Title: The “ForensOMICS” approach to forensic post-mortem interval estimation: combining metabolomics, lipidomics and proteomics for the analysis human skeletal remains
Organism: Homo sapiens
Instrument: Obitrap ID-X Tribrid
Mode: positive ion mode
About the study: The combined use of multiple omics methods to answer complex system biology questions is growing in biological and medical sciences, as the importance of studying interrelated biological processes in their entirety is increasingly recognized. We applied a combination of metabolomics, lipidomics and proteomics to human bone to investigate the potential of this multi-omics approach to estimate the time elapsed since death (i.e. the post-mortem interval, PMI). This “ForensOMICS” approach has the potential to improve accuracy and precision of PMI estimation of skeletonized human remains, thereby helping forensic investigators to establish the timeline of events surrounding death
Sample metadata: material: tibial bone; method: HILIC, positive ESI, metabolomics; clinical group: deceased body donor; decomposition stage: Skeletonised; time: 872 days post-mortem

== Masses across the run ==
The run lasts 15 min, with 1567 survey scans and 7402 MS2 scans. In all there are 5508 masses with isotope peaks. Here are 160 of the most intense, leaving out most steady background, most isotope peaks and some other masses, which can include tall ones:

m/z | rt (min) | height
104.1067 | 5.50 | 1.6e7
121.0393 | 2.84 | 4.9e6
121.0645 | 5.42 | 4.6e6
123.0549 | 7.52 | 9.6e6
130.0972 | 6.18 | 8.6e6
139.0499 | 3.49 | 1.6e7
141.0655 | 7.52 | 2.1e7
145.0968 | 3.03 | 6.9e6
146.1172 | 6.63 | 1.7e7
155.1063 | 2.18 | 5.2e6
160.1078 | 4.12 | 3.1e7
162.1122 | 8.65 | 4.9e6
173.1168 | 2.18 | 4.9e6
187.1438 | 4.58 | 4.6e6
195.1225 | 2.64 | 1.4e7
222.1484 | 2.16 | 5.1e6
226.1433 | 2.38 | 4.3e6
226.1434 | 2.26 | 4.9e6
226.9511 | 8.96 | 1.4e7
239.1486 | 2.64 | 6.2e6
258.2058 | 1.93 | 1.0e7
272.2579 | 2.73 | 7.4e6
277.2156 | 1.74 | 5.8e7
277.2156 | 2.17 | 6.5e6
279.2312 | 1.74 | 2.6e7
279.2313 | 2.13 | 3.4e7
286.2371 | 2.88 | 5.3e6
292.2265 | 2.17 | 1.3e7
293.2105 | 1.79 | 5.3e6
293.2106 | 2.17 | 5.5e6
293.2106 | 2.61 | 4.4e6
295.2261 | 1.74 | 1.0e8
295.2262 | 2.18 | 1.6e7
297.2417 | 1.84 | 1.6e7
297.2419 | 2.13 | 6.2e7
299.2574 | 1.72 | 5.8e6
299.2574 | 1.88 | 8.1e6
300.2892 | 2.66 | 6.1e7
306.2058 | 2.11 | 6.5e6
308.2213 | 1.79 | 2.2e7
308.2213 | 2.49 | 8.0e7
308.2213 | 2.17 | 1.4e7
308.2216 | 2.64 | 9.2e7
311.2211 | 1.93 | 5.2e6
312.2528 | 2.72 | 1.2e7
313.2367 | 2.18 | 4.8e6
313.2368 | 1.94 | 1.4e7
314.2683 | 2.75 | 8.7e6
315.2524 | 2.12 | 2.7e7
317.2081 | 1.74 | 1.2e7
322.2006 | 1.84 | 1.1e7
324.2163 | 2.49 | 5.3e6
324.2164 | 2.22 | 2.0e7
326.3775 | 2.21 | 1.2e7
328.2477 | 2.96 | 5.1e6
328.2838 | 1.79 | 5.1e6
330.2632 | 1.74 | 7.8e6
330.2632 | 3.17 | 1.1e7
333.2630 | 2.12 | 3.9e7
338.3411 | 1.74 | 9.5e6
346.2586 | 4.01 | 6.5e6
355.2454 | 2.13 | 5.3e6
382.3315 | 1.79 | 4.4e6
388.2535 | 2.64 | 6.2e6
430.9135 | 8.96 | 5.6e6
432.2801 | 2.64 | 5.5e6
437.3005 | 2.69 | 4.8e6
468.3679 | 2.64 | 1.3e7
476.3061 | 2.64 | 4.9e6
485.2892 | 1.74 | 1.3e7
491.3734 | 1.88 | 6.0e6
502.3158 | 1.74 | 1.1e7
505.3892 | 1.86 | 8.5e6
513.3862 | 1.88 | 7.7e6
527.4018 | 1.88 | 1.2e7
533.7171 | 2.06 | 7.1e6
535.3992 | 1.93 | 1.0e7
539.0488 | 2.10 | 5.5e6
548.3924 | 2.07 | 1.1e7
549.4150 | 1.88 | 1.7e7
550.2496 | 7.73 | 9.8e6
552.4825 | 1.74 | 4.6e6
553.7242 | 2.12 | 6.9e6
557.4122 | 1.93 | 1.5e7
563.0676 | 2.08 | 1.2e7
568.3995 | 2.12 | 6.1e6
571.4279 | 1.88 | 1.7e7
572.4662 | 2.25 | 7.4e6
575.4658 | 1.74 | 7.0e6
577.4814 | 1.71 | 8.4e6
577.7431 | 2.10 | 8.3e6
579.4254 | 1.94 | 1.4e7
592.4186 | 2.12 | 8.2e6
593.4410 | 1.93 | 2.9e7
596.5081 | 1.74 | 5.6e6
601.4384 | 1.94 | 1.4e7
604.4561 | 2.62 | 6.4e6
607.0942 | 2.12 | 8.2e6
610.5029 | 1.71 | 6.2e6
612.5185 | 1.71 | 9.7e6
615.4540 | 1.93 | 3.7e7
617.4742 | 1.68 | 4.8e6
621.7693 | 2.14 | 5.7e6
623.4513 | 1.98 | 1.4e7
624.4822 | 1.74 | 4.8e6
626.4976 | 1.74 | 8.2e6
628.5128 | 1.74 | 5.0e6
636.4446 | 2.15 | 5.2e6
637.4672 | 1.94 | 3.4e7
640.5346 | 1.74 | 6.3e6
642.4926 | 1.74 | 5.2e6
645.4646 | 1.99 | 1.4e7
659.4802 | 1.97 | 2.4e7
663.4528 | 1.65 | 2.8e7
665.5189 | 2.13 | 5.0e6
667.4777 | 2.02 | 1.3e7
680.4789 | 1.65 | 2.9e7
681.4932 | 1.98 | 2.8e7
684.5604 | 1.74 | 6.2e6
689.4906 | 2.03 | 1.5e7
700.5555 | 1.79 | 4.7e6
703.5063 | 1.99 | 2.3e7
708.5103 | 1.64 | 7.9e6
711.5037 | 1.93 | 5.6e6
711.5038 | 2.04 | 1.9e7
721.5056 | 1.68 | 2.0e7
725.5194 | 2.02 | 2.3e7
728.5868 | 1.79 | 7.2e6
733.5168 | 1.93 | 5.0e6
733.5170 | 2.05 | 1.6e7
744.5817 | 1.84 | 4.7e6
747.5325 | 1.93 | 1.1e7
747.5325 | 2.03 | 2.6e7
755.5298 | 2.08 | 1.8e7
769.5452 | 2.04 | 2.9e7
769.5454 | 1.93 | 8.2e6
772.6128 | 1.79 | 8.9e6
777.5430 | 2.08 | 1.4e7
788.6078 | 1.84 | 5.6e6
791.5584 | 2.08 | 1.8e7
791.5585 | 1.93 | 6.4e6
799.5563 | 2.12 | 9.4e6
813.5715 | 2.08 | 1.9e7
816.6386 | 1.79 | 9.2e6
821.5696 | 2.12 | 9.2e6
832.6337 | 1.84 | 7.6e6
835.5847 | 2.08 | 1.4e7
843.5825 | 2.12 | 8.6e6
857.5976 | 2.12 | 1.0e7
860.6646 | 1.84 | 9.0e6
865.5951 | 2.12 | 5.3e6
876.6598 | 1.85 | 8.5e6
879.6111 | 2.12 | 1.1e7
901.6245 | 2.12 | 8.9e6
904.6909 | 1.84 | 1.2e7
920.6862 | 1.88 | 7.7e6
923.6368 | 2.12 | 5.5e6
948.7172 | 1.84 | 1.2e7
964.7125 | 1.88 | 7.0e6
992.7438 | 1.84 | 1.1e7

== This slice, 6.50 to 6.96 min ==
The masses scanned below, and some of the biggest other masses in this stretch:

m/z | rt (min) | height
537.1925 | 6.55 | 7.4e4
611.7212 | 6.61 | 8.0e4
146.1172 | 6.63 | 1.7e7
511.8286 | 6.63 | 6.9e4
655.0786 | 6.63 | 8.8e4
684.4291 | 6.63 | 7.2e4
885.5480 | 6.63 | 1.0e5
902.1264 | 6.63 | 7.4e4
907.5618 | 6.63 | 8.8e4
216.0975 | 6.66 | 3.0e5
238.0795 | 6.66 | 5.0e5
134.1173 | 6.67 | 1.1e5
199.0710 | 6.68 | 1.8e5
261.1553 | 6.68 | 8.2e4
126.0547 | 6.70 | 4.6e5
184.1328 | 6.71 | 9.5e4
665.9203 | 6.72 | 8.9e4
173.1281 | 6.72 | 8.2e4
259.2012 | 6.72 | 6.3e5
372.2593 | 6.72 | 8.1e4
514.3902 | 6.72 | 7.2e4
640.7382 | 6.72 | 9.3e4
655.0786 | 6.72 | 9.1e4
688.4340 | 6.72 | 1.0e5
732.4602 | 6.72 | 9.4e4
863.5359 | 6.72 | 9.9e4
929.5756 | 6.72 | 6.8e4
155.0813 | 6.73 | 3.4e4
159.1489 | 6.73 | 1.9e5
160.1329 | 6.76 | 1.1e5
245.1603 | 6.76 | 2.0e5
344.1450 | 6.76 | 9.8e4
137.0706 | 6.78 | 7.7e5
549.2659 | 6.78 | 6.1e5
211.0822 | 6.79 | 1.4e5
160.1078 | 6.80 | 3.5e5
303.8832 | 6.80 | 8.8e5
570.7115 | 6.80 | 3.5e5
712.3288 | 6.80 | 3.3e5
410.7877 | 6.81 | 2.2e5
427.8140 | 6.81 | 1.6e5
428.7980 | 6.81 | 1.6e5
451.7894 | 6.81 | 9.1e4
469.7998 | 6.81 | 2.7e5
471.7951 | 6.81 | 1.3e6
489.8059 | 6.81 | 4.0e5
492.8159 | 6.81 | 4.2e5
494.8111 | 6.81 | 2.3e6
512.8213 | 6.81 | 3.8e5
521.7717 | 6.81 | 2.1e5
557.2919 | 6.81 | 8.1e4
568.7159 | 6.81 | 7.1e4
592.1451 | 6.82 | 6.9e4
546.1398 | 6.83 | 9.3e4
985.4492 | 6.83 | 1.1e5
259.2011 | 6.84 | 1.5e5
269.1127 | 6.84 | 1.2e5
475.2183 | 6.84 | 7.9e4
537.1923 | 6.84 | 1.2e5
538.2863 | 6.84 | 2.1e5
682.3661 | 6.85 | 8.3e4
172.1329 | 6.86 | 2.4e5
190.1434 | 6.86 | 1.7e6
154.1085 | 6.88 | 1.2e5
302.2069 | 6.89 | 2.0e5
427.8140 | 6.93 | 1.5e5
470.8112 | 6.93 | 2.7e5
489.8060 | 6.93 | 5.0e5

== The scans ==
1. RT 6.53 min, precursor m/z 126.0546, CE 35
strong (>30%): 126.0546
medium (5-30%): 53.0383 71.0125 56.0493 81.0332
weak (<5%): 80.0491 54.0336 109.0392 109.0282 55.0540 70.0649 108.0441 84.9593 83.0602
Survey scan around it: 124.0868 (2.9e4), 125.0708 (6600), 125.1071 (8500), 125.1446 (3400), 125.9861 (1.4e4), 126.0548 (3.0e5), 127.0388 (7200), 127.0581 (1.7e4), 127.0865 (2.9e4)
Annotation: Ion C6H8NO2+, likely [M+H]+ of C6H7NO2; structure open.
Annotated peaks: m/z 53.0383 C4H5+ (C2H3NO2 lost); m/z 54.0336 C3H4N+ (C3H4O2 lost); m/z 55.0540 C4H7+ (C2HNO2 lost); m/z 56.0493 C3H6N+ (C3H2O2 lost); m/z 70.0649 C4H8N+ (C2O2 lost); m/z 71.0125 C3H3O2+ (C3H5N lost); m/z 80.0491 C5H6N+ (CH2O2 lost); m/z 81.0332 C5H5O+ (CH3NO lost); m/z 108.0441 C6H6NO+ (H2O lost); m/z 109.0282 C6H5O2+ (NH3 lost); m/z 126.0546 C6H8NO2+ precursor
Structure candidates for C6H7NO2 [M+H]+, most likely first: 2-methyl-4H-1,4-oxazepin-5-one, CC1=CNC(=O)C=CO1 6%; Cc1occc(=O)c1N (in silico) 4%; Cc1c(N)occc1=O (in silico) 3%; other 87%

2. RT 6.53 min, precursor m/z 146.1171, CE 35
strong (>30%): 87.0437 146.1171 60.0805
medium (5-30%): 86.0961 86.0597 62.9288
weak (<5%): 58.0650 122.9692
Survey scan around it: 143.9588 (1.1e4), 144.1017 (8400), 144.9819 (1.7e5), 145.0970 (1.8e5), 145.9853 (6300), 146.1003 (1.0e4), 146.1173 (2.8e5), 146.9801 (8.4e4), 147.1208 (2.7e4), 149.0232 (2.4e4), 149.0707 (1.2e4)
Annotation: Ion formula C7H16NO2+; adduct and structure open.
Annotated peaks: m/z 60.0805 C3H10N+ (C4H6O2 lost); m/z 86.0597 C4H8NO+ (C3H8O lost); m/z 86.0961 C5H12N+ (C2H4O2 lost); m/z 87.0437 C4H7O2+ (C3H9N lost); m/z 146.1171 C7H16NO2+ precursor

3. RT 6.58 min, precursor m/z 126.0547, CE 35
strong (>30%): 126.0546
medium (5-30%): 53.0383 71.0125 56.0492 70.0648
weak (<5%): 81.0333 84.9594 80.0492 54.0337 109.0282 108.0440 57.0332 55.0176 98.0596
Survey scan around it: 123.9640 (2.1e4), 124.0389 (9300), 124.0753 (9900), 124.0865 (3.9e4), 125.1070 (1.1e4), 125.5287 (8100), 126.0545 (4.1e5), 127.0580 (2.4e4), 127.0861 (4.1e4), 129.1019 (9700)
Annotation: Ion C6H8NO2+, likely [M+H]+ of C6H7NO2; structure open.
Annotated peaks: m/z 53.0383 C4H5+ (C2H3NO2 lost); m/z 54.0337 C3H4N+ (C3H4O2 lost); m/z 55.0176 C3H3O+ (C3H5NO lost); m/z 56.0492 C3H6N+ (C3H2O2 lost); m/z 57.0332 C3H5O+ (C3H3NO lost); m/z 70.0648 C4H8N+ (C2O2 lost); m/z 71.0125 C3H3O2+ (C3H5N lost); m/z 80.0492 C5H6N+ (CH2O2 lost); m/z 81.0333 C5H5O+ (CH3NO lost); m/z 98.0596 C5H8NO+ (CO lost); m/z 108.0440 C6H6NO+ (H2O lost); m/z 109.0282 C6H5O2+ (NH3 lost); m/z 126.0546 C6H8NO2+ precursor
Structure candidates for C6H7NO2 [M+H]+, most likely first: 2-methyl-4H-1,4-oxazepin-5-one, CC1=CNC(=O)C=CO1 6%; Cc1occc(=O)c1N (in silico) 4%; Cc1c(N)occc1=O (in silico) 3%; other 87%

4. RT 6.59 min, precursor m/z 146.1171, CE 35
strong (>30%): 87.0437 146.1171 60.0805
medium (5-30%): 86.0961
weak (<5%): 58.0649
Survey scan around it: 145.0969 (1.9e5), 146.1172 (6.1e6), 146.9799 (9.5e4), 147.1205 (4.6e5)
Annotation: Ion formula C7H16NO2+; adduct and structure open.
Annotated peaks: m/z 60.0805 C3H10N+ (C4H6O2 lost); m/z 86.0961 C5H12N+ (C2H4O2 lost); m/z 87.0437 C4H7O2+ (C3H9N lost); m/z 146.1171 C7H16NO2+ precursor

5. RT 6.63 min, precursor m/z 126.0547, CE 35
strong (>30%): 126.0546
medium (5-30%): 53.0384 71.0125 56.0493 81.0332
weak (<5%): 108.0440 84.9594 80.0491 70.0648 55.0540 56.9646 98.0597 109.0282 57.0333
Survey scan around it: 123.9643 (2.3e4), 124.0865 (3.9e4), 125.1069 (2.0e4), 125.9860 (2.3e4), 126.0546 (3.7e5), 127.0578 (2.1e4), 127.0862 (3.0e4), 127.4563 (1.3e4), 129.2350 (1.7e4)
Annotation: Ion C6H8NO2+, likely [M+H]+ of C6H7NO2; structure open.
Annotated peaks: m/z 53.0384 C4H5+ (C2H3NO2 lost); m/z 55.0540 C4H7+ (C2HNO2 lost); m/z 56.0493 C3H6N+ (C3H2O2 lost); m/z 57.0333 C3H5O+ (C3H3NO lost); m/z 70.0648 C4H8N+ (C2O2 lost); m/z 71.0125 C3H3O2+ (C3H5N lost); m/z 80.0491 C5H6N+ (CH2O2 lost); m/z 81.0332 C5H5O+ (CH3NO lost); m/z 98.0597 C5H8NO+ (CO lost); m/z 108.0440 C6H6NO+ (H2O lost); m/z 109.0282 C6H5O2+ (NH3 lost); m/z 126.0546 C6H8NO2+ precursor
Structure candidates for C6H7NO2 [M+H]+, most likely first: 2-methyl-4H-1,4-oxazepin-5-one, CC1=CNC(=O)C=CO1 6%; Cc1occc(=O)c1N (in silico) 4%; Cc1c(N)occc1=O (in silico) 3%; other 87%

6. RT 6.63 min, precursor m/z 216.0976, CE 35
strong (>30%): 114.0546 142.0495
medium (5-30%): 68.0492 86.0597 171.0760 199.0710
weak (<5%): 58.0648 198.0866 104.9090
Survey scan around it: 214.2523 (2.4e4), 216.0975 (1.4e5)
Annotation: Ion C8H14N3O4+, likely [M+H]+ of C8H13N3O4; structure open. Likely class: Carboxylic acids and derivatives.
Annotated peaks: m/z 58.0648 C3H8N+; m/z 68.0492 C4H6N+; m/z 86.0597 C4H8NO+; m/z 114.0546 C5H8NO2+; m/z 142.0495 C6H8NO3+ (C2H6N2O lost); m/z 171.0760 C7H11N2O3+ (CH3NO lost); m/z 199.0710 C8H11N2O4+ (NH3 lost)
Structure candidates for C8H13N3O4 [M+H]+, most likely first: NC(=O)CNC(=O)C1CC(O)CN1C=O (in silico) 12%; NC(=O)CNC(=O)CN1CC(O)CC1=O 4%; other 84%

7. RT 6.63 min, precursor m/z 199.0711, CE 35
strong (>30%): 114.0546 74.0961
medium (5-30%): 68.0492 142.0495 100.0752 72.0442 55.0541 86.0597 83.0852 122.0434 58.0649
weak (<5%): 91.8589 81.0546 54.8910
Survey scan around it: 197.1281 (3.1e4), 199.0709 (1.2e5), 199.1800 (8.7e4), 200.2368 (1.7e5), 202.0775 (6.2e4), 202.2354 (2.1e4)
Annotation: Elutes with scan 6, and together they fit one molecule, C8H13N3O4, as [M+H]+ there and [M+H-NH3]+ here. The ion is then C8H11N2O4+.
Annotated peaks: m/z 55.0541 C4H7+; m/z 58.0649 C3H8N+; m/z 68.0492 C4H6N+; m/z 72.0442 C3H6NO+; m/z 83.0852 C6H11+; m/z 86.0597 C4H8NO+; m/z 100.0752 C5H10NO+ (C3HNO3 lost); m/z 114.0546 C5H8NO2+ (C3H3NO2 lost); m/z 122.0434 C3H8NO4+ (C5H3N lost); m/z 142.0495 C6H8NO3+ (C2H3NO lost)

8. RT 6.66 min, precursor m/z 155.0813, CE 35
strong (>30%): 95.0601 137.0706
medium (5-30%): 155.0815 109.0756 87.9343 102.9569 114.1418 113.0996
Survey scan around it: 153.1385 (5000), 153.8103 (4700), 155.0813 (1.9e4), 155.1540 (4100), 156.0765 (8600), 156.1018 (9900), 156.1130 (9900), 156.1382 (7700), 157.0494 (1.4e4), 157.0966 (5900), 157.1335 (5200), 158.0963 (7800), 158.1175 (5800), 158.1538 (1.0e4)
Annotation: Ion C7H11N2O2+, likely [M+H]+ of C7H10N2O2; structure open.
Annotated peaks: m/z 95.0601 C5H7N2+ (C2H4O2 lost); m/z 109.0756 C6H9N2+ (CH2O2 lost); m/z 137.0706 C7H9N2O+ (H2O lost); m/z 155.0815 C7H11N2O2+ precursor
Structure candidates for C7H10N2O2 [M+H]+, most likely first: 3-(1-methylimidazol-4-yl)propanoic acid, Cn1cnc(CCC(=O)O)c1 23%; other 77%

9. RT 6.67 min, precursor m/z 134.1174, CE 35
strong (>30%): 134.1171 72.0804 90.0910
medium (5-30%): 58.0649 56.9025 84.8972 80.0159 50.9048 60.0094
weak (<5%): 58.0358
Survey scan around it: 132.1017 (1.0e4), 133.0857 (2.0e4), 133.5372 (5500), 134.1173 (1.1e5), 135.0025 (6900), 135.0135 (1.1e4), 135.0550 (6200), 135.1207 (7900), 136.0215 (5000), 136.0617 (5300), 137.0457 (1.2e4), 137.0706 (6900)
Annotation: Ion formula C6H16NO2+; adduct and structure open. Likely class: Organonitrogen compounds.
Annotated peaks: m/z 58.0649 C3H8N+ (C3H8O2 lost); m/z 72.0804 C4H10N+ (C2H6O2 lost); m/z 90.0910 C4H12NO+ (C2H4O lost); m/z 134.1171 C6H16NO2+ precursor
Structure candidates, most likely first: bis(2-hydroxyethyl)-dimethylazanium, C[N+](C)(CCO)CCO as [M]+ 46%; Ethyl diethanolamine, CCN(CCO)CCO as [M+H]+ 3%; other 51%

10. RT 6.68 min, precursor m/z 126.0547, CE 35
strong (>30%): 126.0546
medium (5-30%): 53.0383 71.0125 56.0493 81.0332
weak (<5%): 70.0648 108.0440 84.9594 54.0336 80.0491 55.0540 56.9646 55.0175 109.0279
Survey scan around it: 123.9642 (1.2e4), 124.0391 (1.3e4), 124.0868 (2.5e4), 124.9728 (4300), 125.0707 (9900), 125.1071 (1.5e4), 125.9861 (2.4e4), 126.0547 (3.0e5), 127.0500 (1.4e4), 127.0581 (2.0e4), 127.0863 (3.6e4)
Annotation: Ion C6H8NO2+, likely [M+H]+ of C6H7NO2; structure open.
Annotated peaks: m/z 53.0383 C4H5+ (C2H3NO2 lost); m/z 54.0336 C3H4N+ (C3H4O2 lost); m/z 55.0175 C3H3O+ (C3H5NO lost); m/z 55.0540 C4H7+ (C2HNO2 lost); m/z 56.0493 C3H6N+ (C3H2O2 lost); m/z 70.0648 C4H8N+ (C2O2 lost); m/z 71.0125 C3H3O2+ (C3H5N lost); m/z 80.0491 C5H6N+ (CH2O2 lost); m/z 81.0332 C5H5O+ (CH3NO lost); m/z 108.0440 C6H6NO+ (H2O lost); m/z 109.0279 C6H5O2+ (NH3 lost); m/z 126.0546 C6H8NO2+ precursor
Structure candidates for C6H7NO2 [M+H]+, most likely first: 2-methyl-4H-1,4-oxazepin-5-one, CC1=CNC(=O)C=CO1 6%; Cc1occc(=O)c1N (in silico) 4%; Cc1c(N)occc1=O (in silico) 3%; other 87%

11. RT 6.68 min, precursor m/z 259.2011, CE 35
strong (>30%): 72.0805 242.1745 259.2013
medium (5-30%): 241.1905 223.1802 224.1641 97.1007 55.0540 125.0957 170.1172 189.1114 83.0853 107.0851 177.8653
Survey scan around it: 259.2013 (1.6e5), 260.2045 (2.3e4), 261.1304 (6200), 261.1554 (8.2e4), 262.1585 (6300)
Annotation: Ion C13H27N2O3+, likely [M+H]+ of C13H26N2O3; structure open. Likely class: Fatty Acyls.
Annotated peaks: m/z 55.0540 C4H7+; m/z 72.0805 C4H10N+; m/z 83.0853 C6H11+; m/z 97.1007 C7H13+; m/z 107.0851 C8H11+; m/z 125.0957 C8H13O+; m/z 170.1172 C9H16NO2+ (C4H11NO lost); m/z 223.1802 C13H23N2O+ (2 H2O lost); m/z 224.1641 C13H22NO2+ (H2O + NH3 lost); m/z 241.1905 C13H25N2O2+ (H2O lost); m/z 242.1745 C13H24NO3+ (NH3 lost); m/z 259.2013 C13H27N2O3+ precursor
Structure candidates for C13H26N2O3 [M+H]+, most likely first: NCCCCNC(=O)CCCCCCCC(=O)O (in silico) 19%; other 81%

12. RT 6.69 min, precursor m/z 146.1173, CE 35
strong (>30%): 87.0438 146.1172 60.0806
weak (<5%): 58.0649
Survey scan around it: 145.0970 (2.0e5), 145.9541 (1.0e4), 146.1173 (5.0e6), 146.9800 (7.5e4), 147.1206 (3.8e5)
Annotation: Ion formula C7H16NO2+; adduct and structure open.
Annotated peaks: m/z 60.0806 C3H10N+ (C4H6O2 lost); m/z 87.0438 C4H7O2+ (C3H9N lost); m/z 146.1172 C7H16NO2+ precursor

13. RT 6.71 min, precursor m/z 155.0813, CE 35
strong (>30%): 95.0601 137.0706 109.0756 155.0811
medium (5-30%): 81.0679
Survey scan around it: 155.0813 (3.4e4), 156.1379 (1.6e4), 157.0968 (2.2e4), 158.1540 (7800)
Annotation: Ion C7H11N2O2+, likely [M+H]+ of C7H10N2O2; structure open.
Annotated peaks: m/z 95.0601 C5H7N2+ (C2H4O2 lost); m/z 109.0756 C6H9N2+ (CH2O2 lost); m/z 137.0706 C7H9N2O+ (H2O lost); m/z 155.0811 C7H11N2O2+ precursor

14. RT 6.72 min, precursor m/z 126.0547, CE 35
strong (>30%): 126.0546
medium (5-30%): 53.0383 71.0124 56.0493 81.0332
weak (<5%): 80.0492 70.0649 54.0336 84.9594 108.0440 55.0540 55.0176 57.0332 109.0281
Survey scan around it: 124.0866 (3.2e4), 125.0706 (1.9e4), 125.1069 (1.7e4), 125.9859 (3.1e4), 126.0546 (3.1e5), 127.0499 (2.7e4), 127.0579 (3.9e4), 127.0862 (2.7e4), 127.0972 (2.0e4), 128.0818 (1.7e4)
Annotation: Ion C6H8NO2+, likely [M+H]+ of C6H7NO2; structure open.
Annotated peaks: m/z 53.0383 C4H5+ (C2H3NO2 lost); m/z 54.0336 C3H4N+ (C3H4O2 lost); m/z 55.0176 C3H3O+ (C3H5NO lost); m/z 55.0540 C4H7+ (C2HNO2 lost); m/z 56.0493 C3H6N+ (C3H2O2 lost); m/z 57.0332 C3H5O+ (C3H3NO lost); m/z 70.0649 C4H8N+ (C2O2 lost); m/z 71.0124 C3H3O2+ (C3H5N lost); m/z 80.0492 C5H6N+ (CH2O2 lost); m/z 81.0332 C5H5O+ (CH3NO lost); m/z 108.0440 C6H6NO+ (H2O lost); m/z 109.0281 C6H5O2+ (NH3 lost); m/z 126.0546 C6H8NO2+ precursor
Structure candidates for C6H7NO2 [M+H]+, most likely first: 2-methyl-4H-1,4-oxazepin-5-one, CC1=CNC(=O)C=CO1 6%; Cc1occc(=O)c1N (in silico) 4%; Cc1c(N)occc1=O (in silico) 3%; other 87%

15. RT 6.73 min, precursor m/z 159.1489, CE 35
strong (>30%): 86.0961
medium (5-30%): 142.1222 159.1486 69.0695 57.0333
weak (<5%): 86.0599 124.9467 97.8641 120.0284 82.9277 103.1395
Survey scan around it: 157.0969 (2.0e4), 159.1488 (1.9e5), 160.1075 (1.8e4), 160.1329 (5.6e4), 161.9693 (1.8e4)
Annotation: Neutral formula C8H18N2O ([M+H]+); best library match C3:0 Cadaverine, SMILES CCC(=O)NCCCCCN. Stereochemistry is not determined.
Annotated peaks: m/z 57.0333 C3H5O+; m/z 69.0695 C5H9+ (C3H10N2O lost); m/z 86.0599 C4H8NO+ (C4H11N lost); m/z 86.0961 C5H12N+ (C3H7NO lost); m/z 142.1222 C8H16NO+ (NH3 lost); m/z 159.1486 C8H19N2O+ precursor

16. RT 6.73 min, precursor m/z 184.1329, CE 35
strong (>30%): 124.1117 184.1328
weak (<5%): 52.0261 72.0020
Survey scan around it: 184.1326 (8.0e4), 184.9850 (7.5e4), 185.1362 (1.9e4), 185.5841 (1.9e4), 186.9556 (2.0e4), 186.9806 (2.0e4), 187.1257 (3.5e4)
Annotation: Ion formula C10H18NO2+; adduct and structure open.
Annotated peaks: m/z 124.1117 C8H14N+ (C2H4O2 lost); m/z 184.1328 C10H18NO2+ precursor

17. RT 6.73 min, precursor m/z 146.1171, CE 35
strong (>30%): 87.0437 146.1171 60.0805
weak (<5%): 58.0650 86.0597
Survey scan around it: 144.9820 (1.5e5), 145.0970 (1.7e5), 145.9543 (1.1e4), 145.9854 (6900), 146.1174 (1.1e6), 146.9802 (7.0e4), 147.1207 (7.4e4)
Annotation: Ion formula C7H16NO2+; adduct and structure open.
Annotated peaks: m/z 60.0805 C3H10N+ (C4H6O2 lost); m/z 87.0437 C4H7O2+ (C3H9N lost); m/z 146.1171 C7H16NO2+ precursor

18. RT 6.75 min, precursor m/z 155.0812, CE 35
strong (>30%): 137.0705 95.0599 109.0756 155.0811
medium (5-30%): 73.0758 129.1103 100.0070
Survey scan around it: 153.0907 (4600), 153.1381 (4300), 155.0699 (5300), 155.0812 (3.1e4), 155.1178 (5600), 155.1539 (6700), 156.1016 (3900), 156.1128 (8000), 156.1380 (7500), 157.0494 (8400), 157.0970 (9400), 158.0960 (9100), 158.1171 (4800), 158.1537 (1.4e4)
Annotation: Ion C7H11N2O2+, likely [M+H]+ of C7H10N2O2; structure open.
Annotated peaks: m/z 73.0758 C3H9N2+ (C4H2O2 lost); m/z 95.0599 C5H7N2+ (C2H4O2 lost); m/z 109.0756 C6H9N2+ (CH2O2 lost); m/z 137.0705 C7H9N2O+ (H2O lost); m/z 155.0811 C7H11N2O2+ precursor

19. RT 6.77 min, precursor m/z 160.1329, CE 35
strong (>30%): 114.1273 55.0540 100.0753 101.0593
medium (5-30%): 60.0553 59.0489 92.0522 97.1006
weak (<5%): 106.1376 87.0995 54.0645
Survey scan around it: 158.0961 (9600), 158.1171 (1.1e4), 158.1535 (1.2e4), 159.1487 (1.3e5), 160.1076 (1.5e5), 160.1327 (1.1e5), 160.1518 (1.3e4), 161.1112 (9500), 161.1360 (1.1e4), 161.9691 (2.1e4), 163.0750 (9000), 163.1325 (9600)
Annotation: Ion formula C8H18NO2+; adduct and structure open.
Annotated peaks: m/z 55.0540 C4H7+; m/z 59.0489 C3H7O+; m/z 97.1006 C7H13+ (CH5NO2 lost); m/z 100.0753 C5H10NO+ (C3H8O lost); m/z 101.0593 C5H9O2+ (C3H9N lost); m/z 114.1273 C7H16N+ (CH2O2 lost)

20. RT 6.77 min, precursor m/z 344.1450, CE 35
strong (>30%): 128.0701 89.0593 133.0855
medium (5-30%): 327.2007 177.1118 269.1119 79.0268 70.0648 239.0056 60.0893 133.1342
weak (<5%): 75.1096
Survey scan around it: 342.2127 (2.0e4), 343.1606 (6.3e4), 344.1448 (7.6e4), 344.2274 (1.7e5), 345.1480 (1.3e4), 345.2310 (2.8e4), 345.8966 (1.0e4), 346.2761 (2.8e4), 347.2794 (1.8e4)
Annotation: Tentative composition C14H22N3O7+. The call may need more than this one scan. The spectrum may be mixed.
Annotated peaks: m/z 70.0648 C4H8N+; m/z 89.0593 C4H9O2+; m/z 128.0701 C6H10NO2+; m/z 133.0855 C6H13O3+; m/z 177.1118 C8H17O4+; m/z 269.1119 C12H17N2O5+ (C2H5NO2 lost)

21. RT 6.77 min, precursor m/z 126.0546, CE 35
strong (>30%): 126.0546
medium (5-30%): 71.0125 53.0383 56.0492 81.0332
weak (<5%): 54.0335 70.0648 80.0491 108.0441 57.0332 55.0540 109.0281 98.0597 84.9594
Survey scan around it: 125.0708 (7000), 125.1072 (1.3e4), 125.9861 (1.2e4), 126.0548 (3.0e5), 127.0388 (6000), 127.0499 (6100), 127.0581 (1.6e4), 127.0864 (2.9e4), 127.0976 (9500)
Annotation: Ion C6H8NO2+, likely [M+H]+ of C6H7NO2; structure open.
Annotated peaks: m/z 53.0383 C4H5+ (C2H3NO2 lost); m/z 54.0335 C3H4N+ (C3H4O2 lost); m/z 55.0540 C4H7+ (C2HNO2 lost); m/z 56.0492 C3H6N+ (C3H2O2 lost); m/z 57.0332 C3H5O+ (C3H3NO lost); m/z 70.0648 C4H8N+ (C2O2 lost); m/z 71.0125 C3H3O2+ (C3H5N lost); m/z 80.0491 C5H6N+ (CH2O2 lost); m/z 81.0332 C5H5O+ (CH3NO lost); m/z 98.0597 C5H8NO+ (CO lost); m/z 108.0441 C6H6NO+ (H2O lost); m/z 109.0281 C6H5O2+ (NH3 lost); m/z 126.0546 C6H8NO2+ precursor
Structure candidates for C6H7NO2 [M+H]+, most likely first: 2-methyl-4H-1,4-oxazepin-5-one, CC1=CNC(=O)C=CO1 6%; Cc1occc(=O)c1N (in silico) 4%; Cc1c(N)occc1=O (in silico) 3%; other 87%

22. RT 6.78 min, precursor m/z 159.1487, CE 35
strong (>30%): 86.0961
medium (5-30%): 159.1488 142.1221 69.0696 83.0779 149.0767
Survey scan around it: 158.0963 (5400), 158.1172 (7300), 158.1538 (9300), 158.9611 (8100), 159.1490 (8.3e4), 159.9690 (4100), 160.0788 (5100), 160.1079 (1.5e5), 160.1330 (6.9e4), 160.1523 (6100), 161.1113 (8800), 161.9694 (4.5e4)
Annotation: Ion C8H19N2O+, likely [M+H]+ of C8H18N2O; structure open. Likely class: Carboxylic acids and derivatives.
Annotated peaks: m/z 69.0696 C5H9+ (C3H10N2O lost); m/z 86.0961 C5H12N+ (C3H7NO lost); m/z 142.1221 C8H16NO+ (NH3 lost); m/z 159.1488 C8H19N2O+ precursor

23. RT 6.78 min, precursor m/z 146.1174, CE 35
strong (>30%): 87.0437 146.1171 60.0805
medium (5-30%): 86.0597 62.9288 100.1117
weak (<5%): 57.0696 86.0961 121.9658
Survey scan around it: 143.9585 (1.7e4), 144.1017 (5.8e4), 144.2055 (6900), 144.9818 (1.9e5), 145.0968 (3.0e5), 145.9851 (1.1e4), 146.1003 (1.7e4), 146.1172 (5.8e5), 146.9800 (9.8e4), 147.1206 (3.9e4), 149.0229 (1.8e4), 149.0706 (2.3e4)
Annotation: Ion formula C7H16NO2+; adduct and structure open.
Annotated peaks: m/z 57.0696 C4H9+ (C3H7NO2 lost); m/z 60.0805 C3H10N+ (C4H6O2 lost); m/z 86.0597 C4H8NO+ (C3H8O lost); m/z 87.0437 C4H7O2+ (C3H9N lost); m/z 100.1117 C6H14N+ (CH2O2 lost); m/z 146.1171 C7H16NO2+ precursor

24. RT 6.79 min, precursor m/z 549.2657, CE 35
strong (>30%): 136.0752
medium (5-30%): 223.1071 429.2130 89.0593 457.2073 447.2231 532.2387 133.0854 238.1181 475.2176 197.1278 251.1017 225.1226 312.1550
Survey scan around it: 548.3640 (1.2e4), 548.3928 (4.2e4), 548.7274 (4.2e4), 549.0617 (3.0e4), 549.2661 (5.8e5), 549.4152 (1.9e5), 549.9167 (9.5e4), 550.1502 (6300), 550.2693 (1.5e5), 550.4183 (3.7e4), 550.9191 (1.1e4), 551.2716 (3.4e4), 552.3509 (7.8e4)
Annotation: Ion C25H37N6O8+, likely [M+H]+ of C25H36N6O8; structure open. Likely class: Polypeptides.
Annotated peaks: m/z 89.0593 C4H9O2+; m/z 133.0854 C6H13O3+; m/z 136.0752 C8H10NO+; m/z 197.1278 C10H17N2O2+; m/z 223.1071 C11H15N2O3+; m/z 225.1226 C11H17N2O3+; m/z 238.1181 C11H16N3O3+; m/z 251.1017 C12H15N2O4+; m/z 312.1550 C14H22N3O5+; m/z 447.2231 C22H31N4O6+; m/z 457.2073 C23H29N4O6+ (C2H8N2O2 lost); m/z 475.2176 C23H31N4O7+ (C2H6N2O lost); m/z 532.2387 C25H34N5O8+ (NH3 lost)

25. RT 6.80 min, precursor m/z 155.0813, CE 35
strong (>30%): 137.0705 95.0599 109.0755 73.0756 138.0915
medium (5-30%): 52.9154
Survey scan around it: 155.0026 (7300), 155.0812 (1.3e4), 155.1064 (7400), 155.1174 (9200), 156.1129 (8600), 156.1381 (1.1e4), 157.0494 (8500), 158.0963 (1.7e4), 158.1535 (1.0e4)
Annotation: Ion C7H11N2O2+, likely [M+H]+ of C7H10N2O2; structure open.
Annotated peaks: m/z 73.0756 C3H9N2+ (C4H2O2 lost); m/z 95.0599 C5H7N2+ (C2H4O2 lost); m/z 109.0755 C6H9N2+ (CH2O2 lost); m/z 137.0705 C7H9N2O+ (H2O lost)

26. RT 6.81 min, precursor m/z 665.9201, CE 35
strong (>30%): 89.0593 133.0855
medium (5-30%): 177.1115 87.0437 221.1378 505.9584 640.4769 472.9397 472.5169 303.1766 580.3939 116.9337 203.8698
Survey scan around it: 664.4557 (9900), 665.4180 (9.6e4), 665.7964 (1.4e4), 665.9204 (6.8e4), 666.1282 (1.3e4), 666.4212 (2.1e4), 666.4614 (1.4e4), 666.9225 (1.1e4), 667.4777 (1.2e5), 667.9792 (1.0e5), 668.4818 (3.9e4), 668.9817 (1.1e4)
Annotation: Not annotated. The spectrum may be mixed.

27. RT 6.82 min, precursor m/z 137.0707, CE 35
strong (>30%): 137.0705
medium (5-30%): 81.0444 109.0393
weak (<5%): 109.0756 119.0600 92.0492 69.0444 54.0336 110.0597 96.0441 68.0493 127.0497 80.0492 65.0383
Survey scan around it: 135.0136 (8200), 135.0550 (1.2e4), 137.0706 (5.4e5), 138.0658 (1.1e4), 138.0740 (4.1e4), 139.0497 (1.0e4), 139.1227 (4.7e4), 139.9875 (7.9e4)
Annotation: Ion formula C7H9N2O+; adduct and structure open.
Annotated peaks: m/z 54.0336 C3H4N+ (C4H5NO lost); m/z 65.0383 C5H5+ (C2H4N2O lost); m/z 68.0493 C4H6N+ (C3H3NO lost); m/z 69.0444 C3H5N2+ (C4H4O lost); m/z 80.0492 C5H6N+ (C2H3NO lost); m/z 81.0444 C4H5N2+ (C3H4O lost); m/z 92.0492 C6H6N+ (CH3NO lost); m/z 96.0441 C5H6NO+ (C2H3N lost); m/z 109.0393 C5H5N2O+ (C2H4 lost); m/z 109.0756 C6H9N2+ (CO lost); m/z 110.0597 C6H8NO+ (HCN lost); m/z 119.0600 C7H7N2+ (H2O lost); m/z 137.0705 C7H9N2O+ precursor

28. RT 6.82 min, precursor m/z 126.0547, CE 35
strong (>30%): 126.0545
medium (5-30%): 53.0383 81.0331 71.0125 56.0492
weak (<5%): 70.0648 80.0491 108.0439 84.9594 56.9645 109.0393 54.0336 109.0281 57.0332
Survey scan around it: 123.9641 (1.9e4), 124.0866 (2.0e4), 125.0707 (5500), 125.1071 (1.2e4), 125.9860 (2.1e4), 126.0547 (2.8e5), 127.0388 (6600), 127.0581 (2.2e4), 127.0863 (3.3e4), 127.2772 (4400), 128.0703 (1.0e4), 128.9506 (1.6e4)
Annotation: Ion C6H8NO2+, likely [M+H]+ of C6H7NO2; structure open.
Annotated peaks: m/z 53.0383 C4H5+ (C2H3NO2 lost); m/z 54.0336 C3H4N+ (C3H4O2 lost); m/z 56.0492 C3H6N+ (C3H2O2 lost); m/z 57.0332 C3H5O+ (C3H3NO lost); m/z 70.0648 C4H8N+ (C2O2 lost); m/z 71.0125 C3H3O2+ (C3H5N lost); m/z 80.0491 C5H6N+ (CH2O2 lost); m/z 81.0331 C5H5O+ (CH3NO lost); m/z 108.0439 C6H6NO+ (H2O lost); m/z 109.0281 C6H5O2+ (NH3 lost); m/z 126.0545 C6H8NO2+ precursor
Structure candidates for C6H7NO2 [M+H]+, most likely first: 2-methyl-4H-1,4-oxazepin-5-one, CC1=CNC(=O)C=CO1 6%; Cc1occc(=O)c1N (in silico) 4%; Cc1c(N)occc1=O (in silico) 3%; other 87%

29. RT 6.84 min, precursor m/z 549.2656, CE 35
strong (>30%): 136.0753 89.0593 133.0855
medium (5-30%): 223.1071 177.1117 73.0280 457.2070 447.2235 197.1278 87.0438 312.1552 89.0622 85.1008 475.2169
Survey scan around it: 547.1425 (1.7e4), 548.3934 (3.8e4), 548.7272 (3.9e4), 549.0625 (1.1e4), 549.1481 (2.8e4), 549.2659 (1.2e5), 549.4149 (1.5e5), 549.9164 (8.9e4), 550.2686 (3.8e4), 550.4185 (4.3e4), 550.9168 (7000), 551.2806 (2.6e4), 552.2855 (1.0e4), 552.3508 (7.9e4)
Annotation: Tentative composition C25H37N6O8+. The spectrum may be mixed.
Annotated peaks: m/z 73.0280 C3H5O2+; m/z 85.1008 C6H13+; m/z 87.0438 C4H7O2+; m/z 89.0593 C4H9O2+; m/z 133.0855 C6H13O3+; m/z 136.0753 C8H10NO+; m/z 177.1117 C8H17O4+; m/z 197.1278 C10H17N2O2+; m/z 223.1071 C11H15N2O3+; m/z 457.2070 C23H29N4O6+ (C2H8N2O2 lost); m/z 475.2169 C23H31N4O7+ (C2H6N2O lost)

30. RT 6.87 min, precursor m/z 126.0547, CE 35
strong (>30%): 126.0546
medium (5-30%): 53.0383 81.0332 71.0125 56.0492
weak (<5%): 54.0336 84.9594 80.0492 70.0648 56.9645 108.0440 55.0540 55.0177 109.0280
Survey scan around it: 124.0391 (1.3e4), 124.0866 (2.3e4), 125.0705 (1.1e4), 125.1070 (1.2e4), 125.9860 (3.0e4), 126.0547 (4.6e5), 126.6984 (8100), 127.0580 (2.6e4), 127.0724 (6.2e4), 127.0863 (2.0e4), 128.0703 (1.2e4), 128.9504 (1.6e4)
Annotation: Ion C6H8NO2+, likely [M+H]+ of C6H7NO2; structure open.
Annotated peaks: m/z 53.0383 C4H5+ (C2H3NO2 lost); m/z 54.0336 C3H4N+ (C3H4O2 lost); m/z 55.0177 C3H3O+ (C3H5NO lost); m/z 55.0540 C4H7+ (C2HNO2 lost); m/z 56.0492 C3H6N+ (C3H2O2 lost); m/z 70.0648 C4H8N+ (C2O2 lost); m/z 71.0125 C3H3O2+ (C3H5N lost); m/z 80.0492 C5H6N+ (CH2O2 lost); m/z 81.0332 C5H5O+ (CH3NO lost); m/z 108.0440 C6H6NO+ (H2O lost); m/z 109.0280 C6H5O2+ (NH3 lost); m/z 126.0546 C6H8NO2+ precursor
Structure candidates for C6H7NO2 [M+H]+, most likely first: 2-methyl-4H-1,4-oxazepin-5-one, CC1=CNC(=O)C=CO1 6%; Cc1occc(=O)c1N (in silico) 4%; Cc1c(N)occc1=O (in silico) 3%; other 87%

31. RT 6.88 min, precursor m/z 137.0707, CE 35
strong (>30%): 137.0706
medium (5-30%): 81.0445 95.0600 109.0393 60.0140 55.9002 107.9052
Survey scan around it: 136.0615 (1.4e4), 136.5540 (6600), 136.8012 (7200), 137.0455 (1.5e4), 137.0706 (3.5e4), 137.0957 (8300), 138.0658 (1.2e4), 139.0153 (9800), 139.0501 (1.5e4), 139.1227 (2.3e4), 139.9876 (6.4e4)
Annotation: Ion formula C7H9N2O+; adduct and structure open.
Annotated peaks: m/z 81.0445 C4H5N2+ (C3H4O lost); m/z 95.0600 C5H7N2+ (C2H2O lost); m/z 109.0393 C5H5N2O+ (C2H4 lost); m/z 137.0706 C7H9N2O+ precursor

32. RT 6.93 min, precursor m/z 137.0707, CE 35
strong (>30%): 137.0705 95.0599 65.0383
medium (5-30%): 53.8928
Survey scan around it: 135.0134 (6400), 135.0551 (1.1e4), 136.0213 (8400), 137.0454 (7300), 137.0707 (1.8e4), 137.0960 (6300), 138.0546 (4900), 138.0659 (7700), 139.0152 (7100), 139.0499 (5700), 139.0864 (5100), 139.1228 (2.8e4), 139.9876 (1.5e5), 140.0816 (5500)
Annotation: Ion formula C7H9N2O+; adduct and structure open.
Annotated peaks: m/z 65.0383 C5H5+ (C2H4N2O lost); m/z 95.0599 C5H7N2+ (C2H2O lost); m/z 137.0705 C7H9N2O+ precursor

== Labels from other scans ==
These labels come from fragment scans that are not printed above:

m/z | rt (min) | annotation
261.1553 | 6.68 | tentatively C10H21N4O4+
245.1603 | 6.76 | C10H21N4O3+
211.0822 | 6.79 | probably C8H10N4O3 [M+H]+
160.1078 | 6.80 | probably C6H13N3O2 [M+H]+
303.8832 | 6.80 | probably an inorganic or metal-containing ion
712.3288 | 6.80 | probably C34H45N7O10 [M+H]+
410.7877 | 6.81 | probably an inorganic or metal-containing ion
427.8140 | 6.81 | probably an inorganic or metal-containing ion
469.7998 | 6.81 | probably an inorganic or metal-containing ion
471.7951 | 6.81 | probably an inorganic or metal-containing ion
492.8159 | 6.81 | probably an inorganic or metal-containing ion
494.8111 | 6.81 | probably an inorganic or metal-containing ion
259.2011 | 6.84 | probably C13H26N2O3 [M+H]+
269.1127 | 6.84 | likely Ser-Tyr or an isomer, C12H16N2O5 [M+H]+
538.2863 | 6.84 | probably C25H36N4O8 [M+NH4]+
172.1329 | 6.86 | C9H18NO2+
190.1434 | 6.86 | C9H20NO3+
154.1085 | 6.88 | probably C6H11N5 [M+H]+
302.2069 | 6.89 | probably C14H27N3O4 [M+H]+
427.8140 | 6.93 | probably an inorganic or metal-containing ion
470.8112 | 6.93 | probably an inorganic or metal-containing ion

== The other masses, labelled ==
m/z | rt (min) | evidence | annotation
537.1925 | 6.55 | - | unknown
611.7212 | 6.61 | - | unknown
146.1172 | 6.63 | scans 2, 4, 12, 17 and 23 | C7H16NO2+
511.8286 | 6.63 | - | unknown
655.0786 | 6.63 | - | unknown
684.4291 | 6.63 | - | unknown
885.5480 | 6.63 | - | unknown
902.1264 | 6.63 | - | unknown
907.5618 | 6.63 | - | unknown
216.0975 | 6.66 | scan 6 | probably C8H13N3O4 [M+H]+
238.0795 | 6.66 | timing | probably [M+Na]+ of the molecule that gives 216.0975 (C8H13N3O4)
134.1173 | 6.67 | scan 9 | C6H16NO2+
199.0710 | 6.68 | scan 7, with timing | probably [M+H-NH3]+ of the molecule that gives 216.0975 (C8H13N3O4)
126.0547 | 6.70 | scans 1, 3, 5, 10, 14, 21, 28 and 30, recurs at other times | probably C6H7NO2 [M+H]+ (perhaps background, or a peak's tail)
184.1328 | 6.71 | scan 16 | C10H18NO2+
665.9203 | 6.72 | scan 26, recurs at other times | unknown (perhaps background, or a peak's tail)
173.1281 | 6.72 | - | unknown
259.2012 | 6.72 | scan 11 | probably C13H26N2O3 [M+H]+
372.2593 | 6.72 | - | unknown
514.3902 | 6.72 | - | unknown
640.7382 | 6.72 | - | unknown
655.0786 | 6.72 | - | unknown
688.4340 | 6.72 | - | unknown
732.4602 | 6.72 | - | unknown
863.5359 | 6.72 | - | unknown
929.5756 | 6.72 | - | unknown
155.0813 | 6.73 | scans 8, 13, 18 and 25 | probably C7H10N2O2 [M+H]+
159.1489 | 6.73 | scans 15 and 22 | putatively C3:0 Cadaverine, C8H18N2O [M+H]+
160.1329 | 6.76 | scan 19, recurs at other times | C8H18NO2+ (perhaps background, or a peak's tail)
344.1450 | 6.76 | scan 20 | tentatively C14H22N3O7+ (the spectrum may be mixed)
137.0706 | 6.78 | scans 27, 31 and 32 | C7H9N2O+
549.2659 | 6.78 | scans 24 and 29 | probably C25H36N6O8 [M+H]+
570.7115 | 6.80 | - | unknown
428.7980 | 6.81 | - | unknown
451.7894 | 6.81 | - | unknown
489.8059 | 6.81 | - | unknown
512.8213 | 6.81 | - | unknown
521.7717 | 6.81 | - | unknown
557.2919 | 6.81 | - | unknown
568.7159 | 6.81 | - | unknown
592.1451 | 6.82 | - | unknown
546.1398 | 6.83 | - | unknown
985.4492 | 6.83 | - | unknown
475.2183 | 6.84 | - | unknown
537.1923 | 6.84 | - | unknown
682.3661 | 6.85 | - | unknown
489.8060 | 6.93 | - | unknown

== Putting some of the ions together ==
- At 6.66 min, 3 masses probably come from one molecule, C8H13N3O4: 216.0975 [M+H]+, 238.0795 [M+Na]+ and 199.0710 [M+H-NH3]+.